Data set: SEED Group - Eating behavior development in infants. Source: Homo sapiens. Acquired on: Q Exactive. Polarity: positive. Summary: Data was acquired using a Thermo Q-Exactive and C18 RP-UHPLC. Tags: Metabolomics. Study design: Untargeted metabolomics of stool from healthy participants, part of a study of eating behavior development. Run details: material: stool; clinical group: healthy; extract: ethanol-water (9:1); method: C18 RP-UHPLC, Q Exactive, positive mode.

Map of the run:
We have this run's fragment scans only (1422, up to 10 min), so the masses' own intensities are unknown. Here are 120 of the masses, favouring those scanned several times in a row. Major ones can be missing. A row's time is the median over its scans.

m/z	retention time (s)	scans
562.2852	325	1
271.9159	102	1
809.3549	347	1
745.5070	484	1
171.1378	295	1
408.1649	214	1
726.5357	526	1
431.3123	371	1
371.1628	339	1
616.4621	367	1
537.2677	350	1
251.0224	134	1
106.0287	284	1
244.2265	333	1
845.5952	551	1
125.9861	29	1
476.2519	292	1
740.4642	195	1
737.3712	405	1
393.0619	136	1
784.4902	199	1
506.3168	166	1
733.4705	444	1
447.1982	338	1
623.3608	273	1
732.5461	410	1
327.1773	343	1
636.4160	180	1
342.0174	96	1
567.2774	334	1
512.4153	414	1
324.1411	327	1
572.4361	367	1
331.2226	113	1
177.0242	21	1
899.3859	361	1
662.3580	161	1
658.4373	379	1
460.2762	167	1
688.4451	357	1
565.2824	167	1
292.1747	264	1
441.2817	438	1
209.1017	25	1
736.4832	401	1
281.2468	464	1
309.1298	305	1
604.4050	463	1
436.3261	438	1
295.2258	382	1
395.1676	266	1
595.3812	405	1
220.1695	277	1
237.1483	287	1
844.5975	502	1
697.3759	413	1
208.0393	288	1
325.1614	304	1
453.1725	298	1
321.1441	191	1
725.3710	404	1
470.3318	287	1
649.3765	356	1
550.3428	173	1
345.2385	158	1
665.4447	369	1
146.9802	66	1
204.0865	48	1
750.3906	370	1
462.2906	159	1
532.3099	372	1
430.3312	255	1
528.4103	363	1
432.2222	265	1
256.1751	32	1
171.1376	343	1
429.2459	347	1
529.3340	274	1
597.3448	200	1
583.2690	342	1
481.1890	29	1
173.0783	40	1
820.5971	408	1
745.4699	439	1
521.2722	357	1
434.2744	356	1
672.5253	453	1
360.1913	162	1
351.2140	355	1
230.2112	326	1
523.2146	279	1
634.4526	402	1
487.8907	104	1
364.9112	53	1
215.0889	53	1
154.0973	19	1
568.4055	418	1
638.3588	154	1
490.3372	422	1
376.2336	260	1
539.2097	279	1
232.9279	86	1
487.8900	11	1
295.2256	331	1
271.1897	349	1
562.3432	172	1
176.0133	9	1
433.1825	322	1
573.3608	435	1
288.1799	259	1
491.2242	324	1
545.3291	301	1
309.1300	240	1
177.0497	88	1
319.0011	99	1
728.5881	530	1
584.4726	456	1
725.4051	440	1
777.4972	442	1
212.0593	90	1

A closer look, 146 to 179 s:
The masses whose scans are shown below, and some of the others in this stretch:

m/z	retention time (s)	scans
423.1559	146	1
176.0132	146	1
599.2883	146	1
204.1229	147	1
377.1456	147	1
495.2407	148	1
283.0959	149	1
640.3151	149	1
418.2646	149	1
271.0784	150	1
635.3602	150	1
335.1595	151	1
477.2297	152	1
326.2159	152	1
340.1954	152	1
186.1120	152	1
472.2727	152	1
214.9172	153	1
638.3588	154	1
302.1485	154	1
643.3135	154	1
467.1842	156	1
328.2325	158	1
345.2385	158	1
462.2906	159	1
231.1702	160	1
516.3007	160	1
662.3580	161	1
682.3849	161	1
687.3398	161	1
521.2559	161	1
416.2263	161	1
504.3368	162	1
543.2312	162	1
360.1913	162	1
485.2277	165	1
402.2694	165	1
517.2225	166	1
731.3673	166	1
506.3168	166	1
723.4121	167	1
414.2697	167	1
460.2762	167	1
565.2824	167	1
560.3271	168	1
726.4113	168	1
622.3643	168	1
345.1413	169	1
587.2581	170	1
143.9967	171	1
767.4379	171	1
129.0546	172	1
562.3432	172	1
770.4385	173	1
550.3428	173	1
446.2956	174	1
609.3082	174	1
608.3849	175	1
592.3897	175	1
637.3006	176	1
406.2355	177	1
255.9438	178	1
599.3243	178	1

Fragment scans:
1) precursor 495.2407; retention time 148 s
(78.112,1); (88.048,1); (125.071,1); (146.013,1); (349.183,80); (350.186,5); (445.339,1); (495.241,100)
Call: Tentative composition C23H35N4O8+. This scan alone may not settle the call.

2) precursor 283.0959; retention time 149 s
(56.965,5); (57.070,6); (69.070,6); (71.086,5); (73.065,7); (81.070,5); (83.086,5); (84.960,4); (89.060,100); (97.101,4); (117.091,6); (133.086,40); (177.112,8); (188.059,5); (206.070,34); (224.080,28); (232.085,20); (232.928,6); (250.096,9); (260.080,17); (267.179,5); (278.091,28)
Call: Low-mass fragments fit 89.060 C4H9O2+, 83.086 C6H11+, 73.065 C4H9O+, 71.086 C5H11+, 69.070 C5H9+, 57.070 C4H9+. No confident formula. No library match.

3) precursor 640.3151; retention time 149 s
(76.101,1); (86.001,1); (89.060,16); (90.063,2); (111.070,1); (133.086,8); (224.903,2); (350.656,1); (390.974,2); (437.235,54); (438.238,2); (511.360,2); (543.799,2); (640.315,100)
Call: C26H51NNaO15+; most likely C26H51NO15 as [M+Na]+. No structure assigned. Likely class: Organooxygen compounds. Another ion of the same compound would help confirm this.
Peaks: 89.060 = C4H9O2+; 437.235 = C18H38NaO10+; 640.315 = C26H51NNaO15+ precursor

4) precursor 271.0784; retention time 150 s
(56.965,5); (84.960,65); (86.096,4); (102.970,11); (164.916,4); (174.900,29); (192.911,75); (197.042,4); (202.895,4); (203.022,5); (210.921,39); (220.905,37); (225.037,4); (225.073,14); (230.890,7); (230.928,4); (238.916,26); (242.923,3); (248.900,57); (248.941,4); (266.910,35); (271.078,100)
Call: Ion formula C10H16NaO7+; adduct and structure open. Another ion of the same compound would help confirm this. Some main peaks are unassigned, so the spectrum may be mixed.

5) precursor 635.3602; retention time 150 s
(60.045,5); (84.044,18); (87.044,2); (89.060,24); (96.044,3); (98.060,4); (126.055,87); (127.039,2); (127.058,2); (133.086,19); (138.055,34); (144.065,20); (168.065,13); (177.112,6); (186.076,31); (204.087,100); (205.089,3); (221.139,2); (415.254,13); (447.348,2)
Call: Elutes with scan 3, and together they fit one molecule, C26H51NO15, as [M+Na]+ there and [M+NH4]+ here. That would make the ion C26H55N2O15+.
Peaks: 60.045 = C2H6NO+; 84.044 = C4H6NO+; 89.060 = C4H9O2+; 126.055 = C6H8NO2+; 138.055 = C7H8NO2+; 144.065 = C6H10NO3+; 168.065 = C8H10NO3+; 177.112 = C8H17O4+; 186.076 = C8H12NO4+; 204.087 = C8H14NO5+; 415.254 = C18H39O10+
Chance of each structure for C26H51NO15 [M+NH4]+: CC(=O)NC1C(OCCOCCOCCOCCOCCOCCOCCOCCOCCO)OC(CO)C(O)C1O (in silico): 17%; not listed: 83%

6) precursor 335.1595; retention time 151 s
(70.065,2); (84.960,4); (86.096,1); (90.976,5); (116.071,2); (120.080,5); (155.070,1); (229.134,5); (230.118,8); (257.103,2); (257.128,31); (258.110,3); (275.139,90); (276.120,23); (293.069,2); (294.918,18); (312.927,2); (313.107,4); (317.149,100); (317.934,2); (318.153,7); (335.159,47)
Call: C17H23N2O5+; most likely C17H22N2O5 as [M+H]+. No structure assigned.
Peaks: 120.080 = C8H10N+; 229.134 = C14H17N2O+; 230.118 = C14H16NO2+; 257.128 = C15H17N2O2+ (loss of C2H6O3); 275.139 = C15H19N2O3+ (loss of C2H4O2); 317.149 = C17H21N2O4+ (loss of H2O); 335.159 = C17H23N2O5+ precursor

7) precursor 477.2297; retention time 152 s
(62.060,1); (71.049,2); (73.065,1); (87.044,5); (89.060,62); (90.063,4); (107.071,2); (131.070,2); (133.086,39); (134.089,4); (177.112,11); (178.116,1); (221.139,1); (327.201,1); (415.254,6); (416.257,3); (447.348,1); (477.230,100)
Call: Tentative composition C21H34N4NaO7+. Another ion of the same compound would help confirm this.
Peaks: 87.044 = C4H7O2+; 89.060 = C4H9O2+; 477.230 = C21H34N4NaO7+ precursor

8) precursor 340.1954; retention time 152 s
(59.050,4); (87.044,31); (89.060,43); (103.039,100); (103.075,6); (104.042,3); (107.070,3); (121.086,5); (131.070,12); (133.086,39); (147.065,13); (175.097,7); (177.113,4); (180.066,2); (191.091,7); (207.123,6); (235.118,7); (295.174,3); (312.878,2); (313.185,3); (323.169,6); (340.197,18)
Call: Tentatively 1,4,7,10,13,16,19-heptaoxacyclohenicosan-2-one, O=C1COCCOCCOCCOCCOCCOCCO1 (C14H26O8, [M+NH4]+).
Peaks: 59.050 = C3H7O+; 87.044 = C4H7O2+; 89.060 = C4H9O2+; 103.039 = C4H7O3+; 103.075 = C5H11O2+; 121.086 = C5H13O3+; 131.070 = C6H11O3+; 147.065 = C6H11O4+; 175.097 = C8H15O4+; 191.091 = C8H15O5+; 207.123 = C9H19O5+; 235.118 = C10H19O6+; 323.169 = C14H27O8+ (loss of NH3); 340.197 = C14H30NO8+ precursor
Chance of each structure for C14H26O8 [M+NH4]+: 1,4,7,10,13,16,19-heptaoxacyclohenicosan-2-one, O=C1COCCOCCOCCOCCOCCOCCO1: 64%; not listed: 36%

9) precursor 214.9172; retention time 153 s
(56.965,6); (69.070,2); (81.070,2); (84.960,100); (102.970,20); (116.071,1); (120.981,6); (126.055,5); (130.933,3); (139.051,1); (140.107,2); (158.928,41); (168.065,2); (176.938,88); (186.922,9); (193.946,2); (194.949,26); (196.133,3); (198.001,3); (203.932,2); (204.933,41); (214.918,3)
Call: Likely inorganic or metal-containing ion.

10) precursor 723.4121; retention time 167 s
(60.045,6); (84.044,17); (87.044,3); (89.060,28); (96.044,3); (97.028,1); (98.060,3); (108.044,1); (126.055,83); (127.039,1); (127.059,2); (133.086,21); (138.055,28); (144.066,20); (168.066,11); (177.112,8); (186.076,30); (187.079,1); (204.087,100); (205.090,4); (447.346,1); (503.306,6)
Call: Tentative composition C30H63N2O17+. Another ion of the same compound would help confirm this.
Peaks: 60.045 = C2H6NO+; 84.044 = C4H6NO+; 89.060 = C4H9O2+; 126.055 = C6H8NO2+; 138.055 = C7H8NO2+; 144.066 = C6H10NO3+; 168.066 = C8H10NO3+; 177.112 = C8H17O4+; 186.076 = C8H12NO4+; 204.087 = C8H14NO5+; 503.306 = C22H47O12+

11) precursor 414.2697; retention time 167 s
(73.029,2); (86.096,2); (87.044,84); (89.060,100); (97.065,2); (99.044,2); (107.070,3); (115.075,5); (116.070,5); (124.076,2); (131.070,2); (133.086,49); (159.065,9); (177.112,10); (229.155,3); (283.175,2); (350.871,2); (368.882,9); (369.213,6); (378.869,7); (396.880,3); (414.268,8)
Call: Tentative composition C18H40NO9+.
Peaks: 87.044 = C4H7O2+; 89.060 = C4H9O2+; 115.075 = C6H11O2+; 159.065 = C7H11O4+; 177.112 = C8H17O4+; 369.213 = C16H33O9+ (loss of C2H7N); 414.268 = C18H40NO9+ precursor
Chance of each structure for C18H36O9 [M+NH4]+: C=COCCOCCOCCOCCOCCOCCOCCOCCO: 34%; not listed: 66%

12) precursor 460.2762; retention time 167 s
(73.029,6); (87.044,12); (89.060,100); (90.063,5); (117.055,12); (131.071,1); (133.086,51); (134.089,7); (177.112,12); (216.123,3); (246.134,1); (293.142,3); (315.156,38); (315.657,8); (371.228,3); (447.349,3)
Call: C19H42NO11+; most likely C19H38O11 as [M+NH4]+. No structure assigned.
Peaks: 73.029 = C3H5O2+; 87.044 = C4H7O2+; 89.060 = C4H9O2+; 117.055 = C5H9O3+; 177.112 = C8H17O4+
Chance of each structure for C19H38O11 [M+NH4]+: O=C(O)CCOCCOCCOCCOCCOCCOCCOCCOCCO: 48%; COC(=O)COCCOCCOCCOCCOCCOCCOCCOCCO: 13%; not listed: 39%

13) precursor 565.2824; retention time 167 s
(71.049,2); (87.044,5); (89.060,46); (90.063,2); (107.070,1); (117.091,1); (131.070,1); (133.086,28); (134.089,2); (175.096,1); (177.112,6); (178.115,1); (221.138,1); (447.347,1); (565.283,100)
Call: C24H46NaO13+; most likely C24H46O13 as [M+Na]+. No structure assigned. Another ion of the same compound would help confirm this.
Peaks: 71.049 = C4H7O+; 87.044 = C4H7O2+; 89.060 = C4H9O2+; 177.112 = C8H17O4+; 565.283 = C24H46NaO13+ precursor

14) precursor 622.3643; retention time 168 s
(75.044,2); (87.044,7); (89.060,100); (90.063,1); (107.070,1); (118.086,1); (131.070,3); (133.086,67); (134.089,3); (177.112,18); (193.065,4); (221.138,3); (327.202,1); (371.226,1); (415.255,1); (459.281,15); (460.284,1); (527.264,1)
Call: C26H56NO15+; most likely C26H52O15 as [M+NH4]+. No structure assigned.
Peaks: 87.044 = C4H7O2+; 89.060 = C4H9O2+; 177.112 = C8H17O4+; 459.281 = C20H43O11+
Chance of each structure for C26H52O15 [M+NH4]+: CC1OC(OCCOCCOCCOCCOCCOCCOCCOCCOCCOCCO)C(O)C(O)C1O (in silico): 10%; OCCOCCOCCOCCOCCOCCOCCOCCOCCOCCOC1CC(O)C(O)C(CO)O1 (in silico): 3%; not listed: 87%

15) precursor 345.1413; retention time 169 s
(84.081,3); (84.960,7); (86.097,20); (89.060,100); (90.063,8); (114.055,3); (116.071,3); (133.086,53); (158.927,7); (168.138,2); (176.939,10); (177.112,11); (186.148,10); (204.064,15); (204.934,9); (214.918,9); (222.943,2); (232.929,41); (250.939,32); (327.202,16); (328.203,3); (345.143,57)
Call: Tentative composition C16H22N2NaO5+. Another ion of the same compound would help confirm this.
Peaks: 86.097 = C5H12N+; 89.060 = C4H9O2+; 177.112 = C8H17O4+; 186.148 = C10H20NO2+; 345.143 = C16H22N2NaO5+ precursor

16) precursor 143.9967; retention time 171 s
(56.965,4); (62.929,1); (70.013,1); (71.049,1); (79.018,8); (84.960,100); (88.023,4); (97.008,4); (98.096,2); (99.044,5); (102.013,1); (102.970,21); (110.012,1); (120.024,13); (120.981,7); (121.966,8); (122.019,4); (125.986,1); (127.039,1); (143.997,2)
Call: Likely inorganic or metal-containing ion.

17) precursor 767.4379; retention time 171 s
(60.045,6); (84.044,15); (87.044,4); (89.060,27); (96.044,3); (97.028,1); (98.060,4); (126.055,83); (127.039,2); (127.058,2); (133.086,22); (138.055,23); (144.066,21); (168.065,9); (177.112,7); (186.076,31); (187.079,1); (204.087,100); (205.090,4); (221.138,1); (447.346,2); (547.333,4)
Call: Tentative composition C32H67N2O18+. Another ion of the same compound would help confirm this.
Peaks: 60.045 = C2H6NO+; 84.044 = C4H6NO+; 89.060 = C4H9O2+; 126.055 = C6H8NO2+; 138.055 = C7H8NO2+; 144.066 = C6H10NO3+; 168.065 = C8H10NO3+; 177.112 = C8H17O4+; 186.076 = C8H12NO4+; 204.087 = C8H14NO5+; 547.333 = C24H51O13+

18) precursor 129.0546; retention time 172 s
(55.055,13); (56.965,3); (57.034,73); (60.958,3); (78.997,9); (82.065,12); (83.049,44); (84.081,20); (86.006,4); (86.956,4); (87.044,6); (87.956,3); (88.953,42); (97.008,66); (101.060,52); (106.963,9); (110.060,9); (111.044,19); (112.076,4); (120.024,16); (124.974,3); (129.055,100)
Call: Precursor loses H2O to 111.044, CO to 101.060, CH2O2 to 83.049, C2H2O3 to 55.055. Low-mass fragments fit 87.044 C4H7O2+, 57.034 C3H5O+, 55.055 C4H7+. No confident formula. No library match.

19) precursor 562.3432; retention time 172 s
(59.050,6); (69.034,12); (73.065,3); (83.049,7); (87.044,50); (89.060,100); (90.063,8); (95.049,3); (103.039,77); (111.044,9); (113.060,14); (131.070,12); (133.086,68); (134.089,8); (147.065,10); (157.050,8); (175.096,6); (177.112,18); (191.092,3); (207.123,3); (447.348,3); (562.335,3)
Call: C24H52NO13+; most likely C24H48O13 as [M+NH4]+. No structure assigned.
Peaks: 59.050 = C3H7O+; 69.034 = C4H5O+; 83.049 = C5H7O+; 87.044 = C4H7O2+; 89.060 = C4H9O2+; 103.039 = C4H7O3+; 111.044 = C6H7O2+; 113.060 = C6H9O2+; 131.070 = C6H11O3+; 147.065 = C6H11O4+; 157.050 = C7H9O4+; 175.096 = C8H15O4+; 177.112 = C8H17O4+
Chance of each structure for C24H48O13 [M+NH4]+: COC(=O)CCOCCOCCOCCOCCOCCOCCOCCOCCOCCOCCO: 40%; O=C(O)CCCOCCOCCOCCOCCOCCOCCOCCOCCOCCOCCO (in silico): 4%; not listed: 56%

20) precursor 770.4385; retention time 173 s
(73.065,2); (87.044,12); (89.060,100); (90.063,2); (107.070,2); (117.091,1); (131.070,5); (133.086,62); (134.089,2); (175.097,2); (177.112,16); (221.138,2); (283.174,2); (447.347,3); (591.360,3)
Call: Low-mass fragments fit 89.060 C4H9O2+, 87.044 C4H7O2+. No confident formula. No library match.

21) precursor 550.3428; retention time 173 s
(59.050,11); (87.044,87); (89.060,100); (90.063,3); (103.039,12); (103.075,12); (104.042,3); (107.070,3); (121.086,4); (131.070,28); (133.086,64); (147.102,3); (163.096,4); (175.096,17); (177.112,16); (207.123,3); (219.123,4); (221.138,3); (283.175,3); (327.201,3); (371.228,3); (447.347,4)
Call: C23H52NO13+; most likely C23H48O13 as [M+NH4]+. No structure assigned.
Peaks: 59.050 = C3H7O+; 87.044 = C4H7O2+; 89.060 = C4H9O2+; 103.039 = C4H7O3+; 103.075 = C5H11O2+; 121.086 = C5H13O3+; 131.070 = C6H11O3+; 163.096 = C7H15O4+; 175.096 = C8H15O4+; 177.112 = C8H17O4+

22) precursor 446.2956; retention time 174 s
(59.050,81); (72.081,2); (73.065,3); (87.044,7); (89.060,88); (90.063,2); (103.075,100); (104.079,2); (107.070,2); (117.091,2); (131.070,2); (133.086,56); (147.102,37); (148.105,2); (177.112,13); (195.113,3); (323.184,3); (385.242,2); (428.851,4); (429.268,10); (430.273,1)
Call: Likely nonaethylene glycol monomethyl ether, COCCOCCOCCOCCOCCOCCOCCOCCOCCO (C19H40O10, [M+NH4]+).
Peaks: 59.050 = C3H7O+; 87.044 = C4H7O2+; 89.060 = C4H9O2+; 103.075 = C5H11O2+ (piece *CCOCCOC); 147.102 = C7H15O3+ (piece *CCOCCOCCOC); 177.112 = C8H17O4+; 429.268 = C19H41O10+ (loss of NH3)
Chance of each structure for C19H40O10 [M+NH4]+: nonaethylene glycol monomethyl ether, COCCOCCOCCOCCOCCOCCOCCOCCOCCO: 74%; not listed: 26%

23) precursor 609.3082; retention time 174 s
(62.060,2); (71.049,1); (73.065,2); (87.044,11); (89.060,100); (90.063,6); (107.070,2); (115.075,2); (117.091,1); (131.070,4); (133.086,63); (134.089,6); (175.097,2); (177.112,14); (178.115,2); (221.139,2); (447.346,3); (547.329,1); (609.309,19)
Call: C26H50NaO14+; most likely C26H50O14 as [M+Na]+. No structure assigned. Another ion of the same compound would help confirm this.
Peaks: 87.044 = C4H7O2+; 89.060 = C4H9O2+; 177.112 = C8H17O4+; 609.309 = C26H50NaO14+ precursor

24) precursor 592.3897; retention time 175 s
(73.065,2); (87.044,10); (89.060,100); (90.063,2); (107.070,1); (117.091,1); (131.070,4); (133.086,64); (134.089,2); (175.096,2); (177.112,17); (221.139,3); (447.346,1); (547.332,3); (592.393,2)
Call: C26H58NO13+; most likely C26H54O13 as [M+NH4]+. No structure assigned.
Peaks: 87.044 = C4H7O2+; 89.060 = C4H9O2+; 177.112 = C8H17O4+; 592.393 = C26H58NO13+ precursor
Chance of each structure for C26H54O13 [M+NH4]+: CCOCCOCCOCCOCCOCCOCCOCCOCCOCCOCCOCCOCCO: 43%; OCCOCCOCCOCCOCCOCCCCOCCOCCOCCOCCOCCOCCO: 5%; not listed: 52%

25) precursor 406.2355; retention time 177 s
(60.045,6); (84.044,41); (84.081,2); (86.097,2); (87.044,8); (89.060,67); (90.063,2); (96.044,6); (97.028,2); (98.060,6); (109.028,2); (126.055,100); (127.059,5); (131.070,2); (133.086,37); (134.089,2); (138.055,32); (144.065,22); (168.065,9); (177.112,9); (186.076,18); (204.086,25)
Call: Low-mass fragments fit 144.065 C6H10NO3+, 89.060 C4H9O2+, 87.044 C4H7O2+, 84.044 C4H6NO+, 60.045 C2H6NO+. Candidate ion formulas, none certain: C19H37NO6P+ 0.13. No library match.

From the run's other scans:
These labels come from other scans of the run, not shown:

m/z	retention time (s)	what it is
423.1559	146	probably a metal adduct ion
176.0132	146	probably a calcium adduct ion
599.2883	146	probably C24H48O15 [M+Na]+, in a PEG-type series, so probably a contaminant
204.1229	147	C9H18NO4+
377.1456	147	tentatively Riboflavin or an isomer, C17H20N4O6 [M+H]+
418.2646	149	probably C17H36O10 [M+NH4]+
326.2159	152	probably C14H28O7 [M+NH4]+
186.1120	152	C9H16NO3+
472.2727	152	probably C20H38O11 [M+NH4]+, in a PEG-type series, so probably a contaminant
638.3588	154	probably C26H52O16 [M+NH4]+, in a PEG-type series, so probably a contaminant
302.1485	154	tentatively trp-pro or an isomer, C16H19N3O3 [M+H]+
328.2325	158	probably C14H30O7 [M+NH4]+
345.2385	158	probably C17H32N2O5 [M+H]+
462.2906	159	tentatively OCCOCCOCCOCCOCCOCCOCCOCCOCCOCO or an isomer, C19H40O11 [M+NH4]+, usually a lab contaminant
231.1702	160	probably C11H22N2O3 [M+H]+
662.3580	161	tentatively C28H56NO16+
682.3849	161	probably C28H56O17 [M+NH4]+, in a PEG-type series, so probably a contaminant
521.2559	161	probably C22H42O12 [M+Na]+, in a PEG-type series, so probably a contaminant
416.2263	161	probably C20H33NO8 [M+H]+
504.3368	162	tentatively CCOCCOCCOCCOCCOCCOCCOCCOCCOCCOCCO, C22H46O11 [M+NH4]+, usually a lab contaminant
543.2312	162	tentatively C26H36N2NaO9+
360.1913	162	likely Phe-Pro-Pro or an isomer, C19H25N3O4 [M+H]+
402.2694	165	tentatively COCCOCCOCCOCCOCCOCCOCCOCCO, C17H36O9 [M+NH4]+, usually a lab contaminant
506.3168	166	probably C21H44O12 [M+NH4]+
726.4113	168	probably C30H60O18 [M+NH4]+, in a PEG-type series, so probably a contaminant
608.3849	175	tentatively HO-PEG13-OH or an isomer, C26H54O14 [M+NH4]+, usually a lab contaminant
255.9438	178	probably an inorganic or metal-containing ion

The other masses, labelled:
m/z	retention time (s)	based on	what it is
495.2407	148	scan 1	tentatively C23H35N4O8+
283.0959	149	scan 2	unlabelled
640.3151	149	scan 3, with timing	probably [M+Na]+ of the molecule that gives 635.3602 (C26H51NO15)
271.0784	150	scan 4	probably C10H16NaO7+ (the spectrum may be mixed)
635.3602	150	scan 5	probably C26H51NO15 [M+NH4]+
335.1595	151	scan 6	probably C17H22N2O5 [M+H]+
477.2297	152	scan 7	tentatively C21H34N4NaO7+
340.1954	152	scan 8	tentatively 1,4,7,10,13,16,19-heptaoxacyclohenicosan-2-one, C14H26O8 [M+NH4]+, usually a lab contaminant
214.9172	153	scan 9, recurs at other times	probably an inorganic or metal-containing ion (perhaps background, or a peak's tail)
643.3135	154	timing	probably [M+Na]+ of the molecule that gives 638.3588 (C26H52O16), in a PEG-type series, so probably a contaminant
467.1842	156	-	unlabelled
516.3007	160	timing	probably [M+NH4]+ of the molecule that gives 521.2559 (C22H42O12), in a PEG-type series, so probably a contaminant
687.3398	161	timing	probably [M+Na]+ of the molecule that gives 682.3849 (C28H56O17), in a PEG-type series, so probably a contaminant
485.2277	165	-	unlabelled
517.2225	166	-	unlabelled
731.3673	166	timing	probably [M+Na]+ of the molecule that gives 726.4113 (C30H60O18), in a PEG-type series, so probably a contaminant
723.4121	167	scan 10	tentatively C30H63N2O17+
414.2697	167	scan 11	tentatively C18H40NO9+
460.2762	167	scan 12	probably C19H38O11 [M+NH4]+
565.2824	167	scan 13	probably C24H46O13 [M+Na]+, in a PEG-type series, so probably a contaminant
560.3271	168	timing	probably [M+NH4]+ of the molecule that gives 565.2824 (C24H46O13), in a PEG-type series, so probably a contaminant
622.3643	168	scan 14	probably C26H52O15 [M+NH4]+
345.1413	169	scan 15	tentatively C16H22N2NaO5+
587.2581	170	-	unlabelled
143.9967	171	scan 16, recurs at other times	probably an inorganic or metal-containing ion (perhaps background, or a peak's tail)
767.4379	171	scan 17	tentatively C32H67N2O18+
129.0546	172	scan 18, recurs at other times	unlabelled (perhaps background, or a peak's tail)
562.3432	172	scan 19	probably C24H48O13 [M+NH4]+
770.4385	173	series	likely a PEG-type polymer or detergent, one of a series with steps of C2H4O
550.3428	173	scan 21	probably C23H48O13 [M+NH4]+
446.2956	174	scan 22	likely nonaethylene glycol monomethyl ether, C19H40O10 [M+NH4]+, usually a lab contaminant
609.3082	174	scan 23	probably C26H50O14 [M+Na]+, in a PEG-type series, so probably a contaminant
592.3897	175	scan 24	probably C26H54O13 [M+NH4]+, in a PEG-type series, so probably a contaminant
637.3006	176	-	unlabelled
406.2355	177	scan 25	unlabelled
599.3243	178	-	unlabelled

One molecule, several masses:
- At 150 s, 2 masses probably come from one molecule, C26H51NO15: 635.3602 [M+NH4]+ and 640.3151 [M+Na]+.
- At 154 s, 2 masses probably come from one molecule, C26H52O16, in a PEG-type series, so probably a contaminant: 638.3588 [M+NH4]+ and 643.3135 [M+Na]+.
- At 161 s, 2 masses probably come from one molecule, C28H56O17, in a PEG-type series, so probably a contaminant: 682.3849 [M+NH4]+ and 687.3398 [M+Na]+.
- At 161 s, 2 masses probably come from one molecule, C22H42O12, in a PEG-type series, so probably a contaminant: 521.2559 [M+Na]+ and 516.3007 [M+NH4]+.
- At 167 s, 2 masses probably come from one molecule, C24H46O13, in a PEG-type series, so probably a contaminant: 565.2824 [M+Na]+ and 560.3271 [M+NH4]+.
- At 168 s, 2 masses probably come from one molecule, C30H60O18, in a PEG-type series, so probably a contaminant: 726.4113 [M+NH4]+ and 731.3673 [M+Na]+.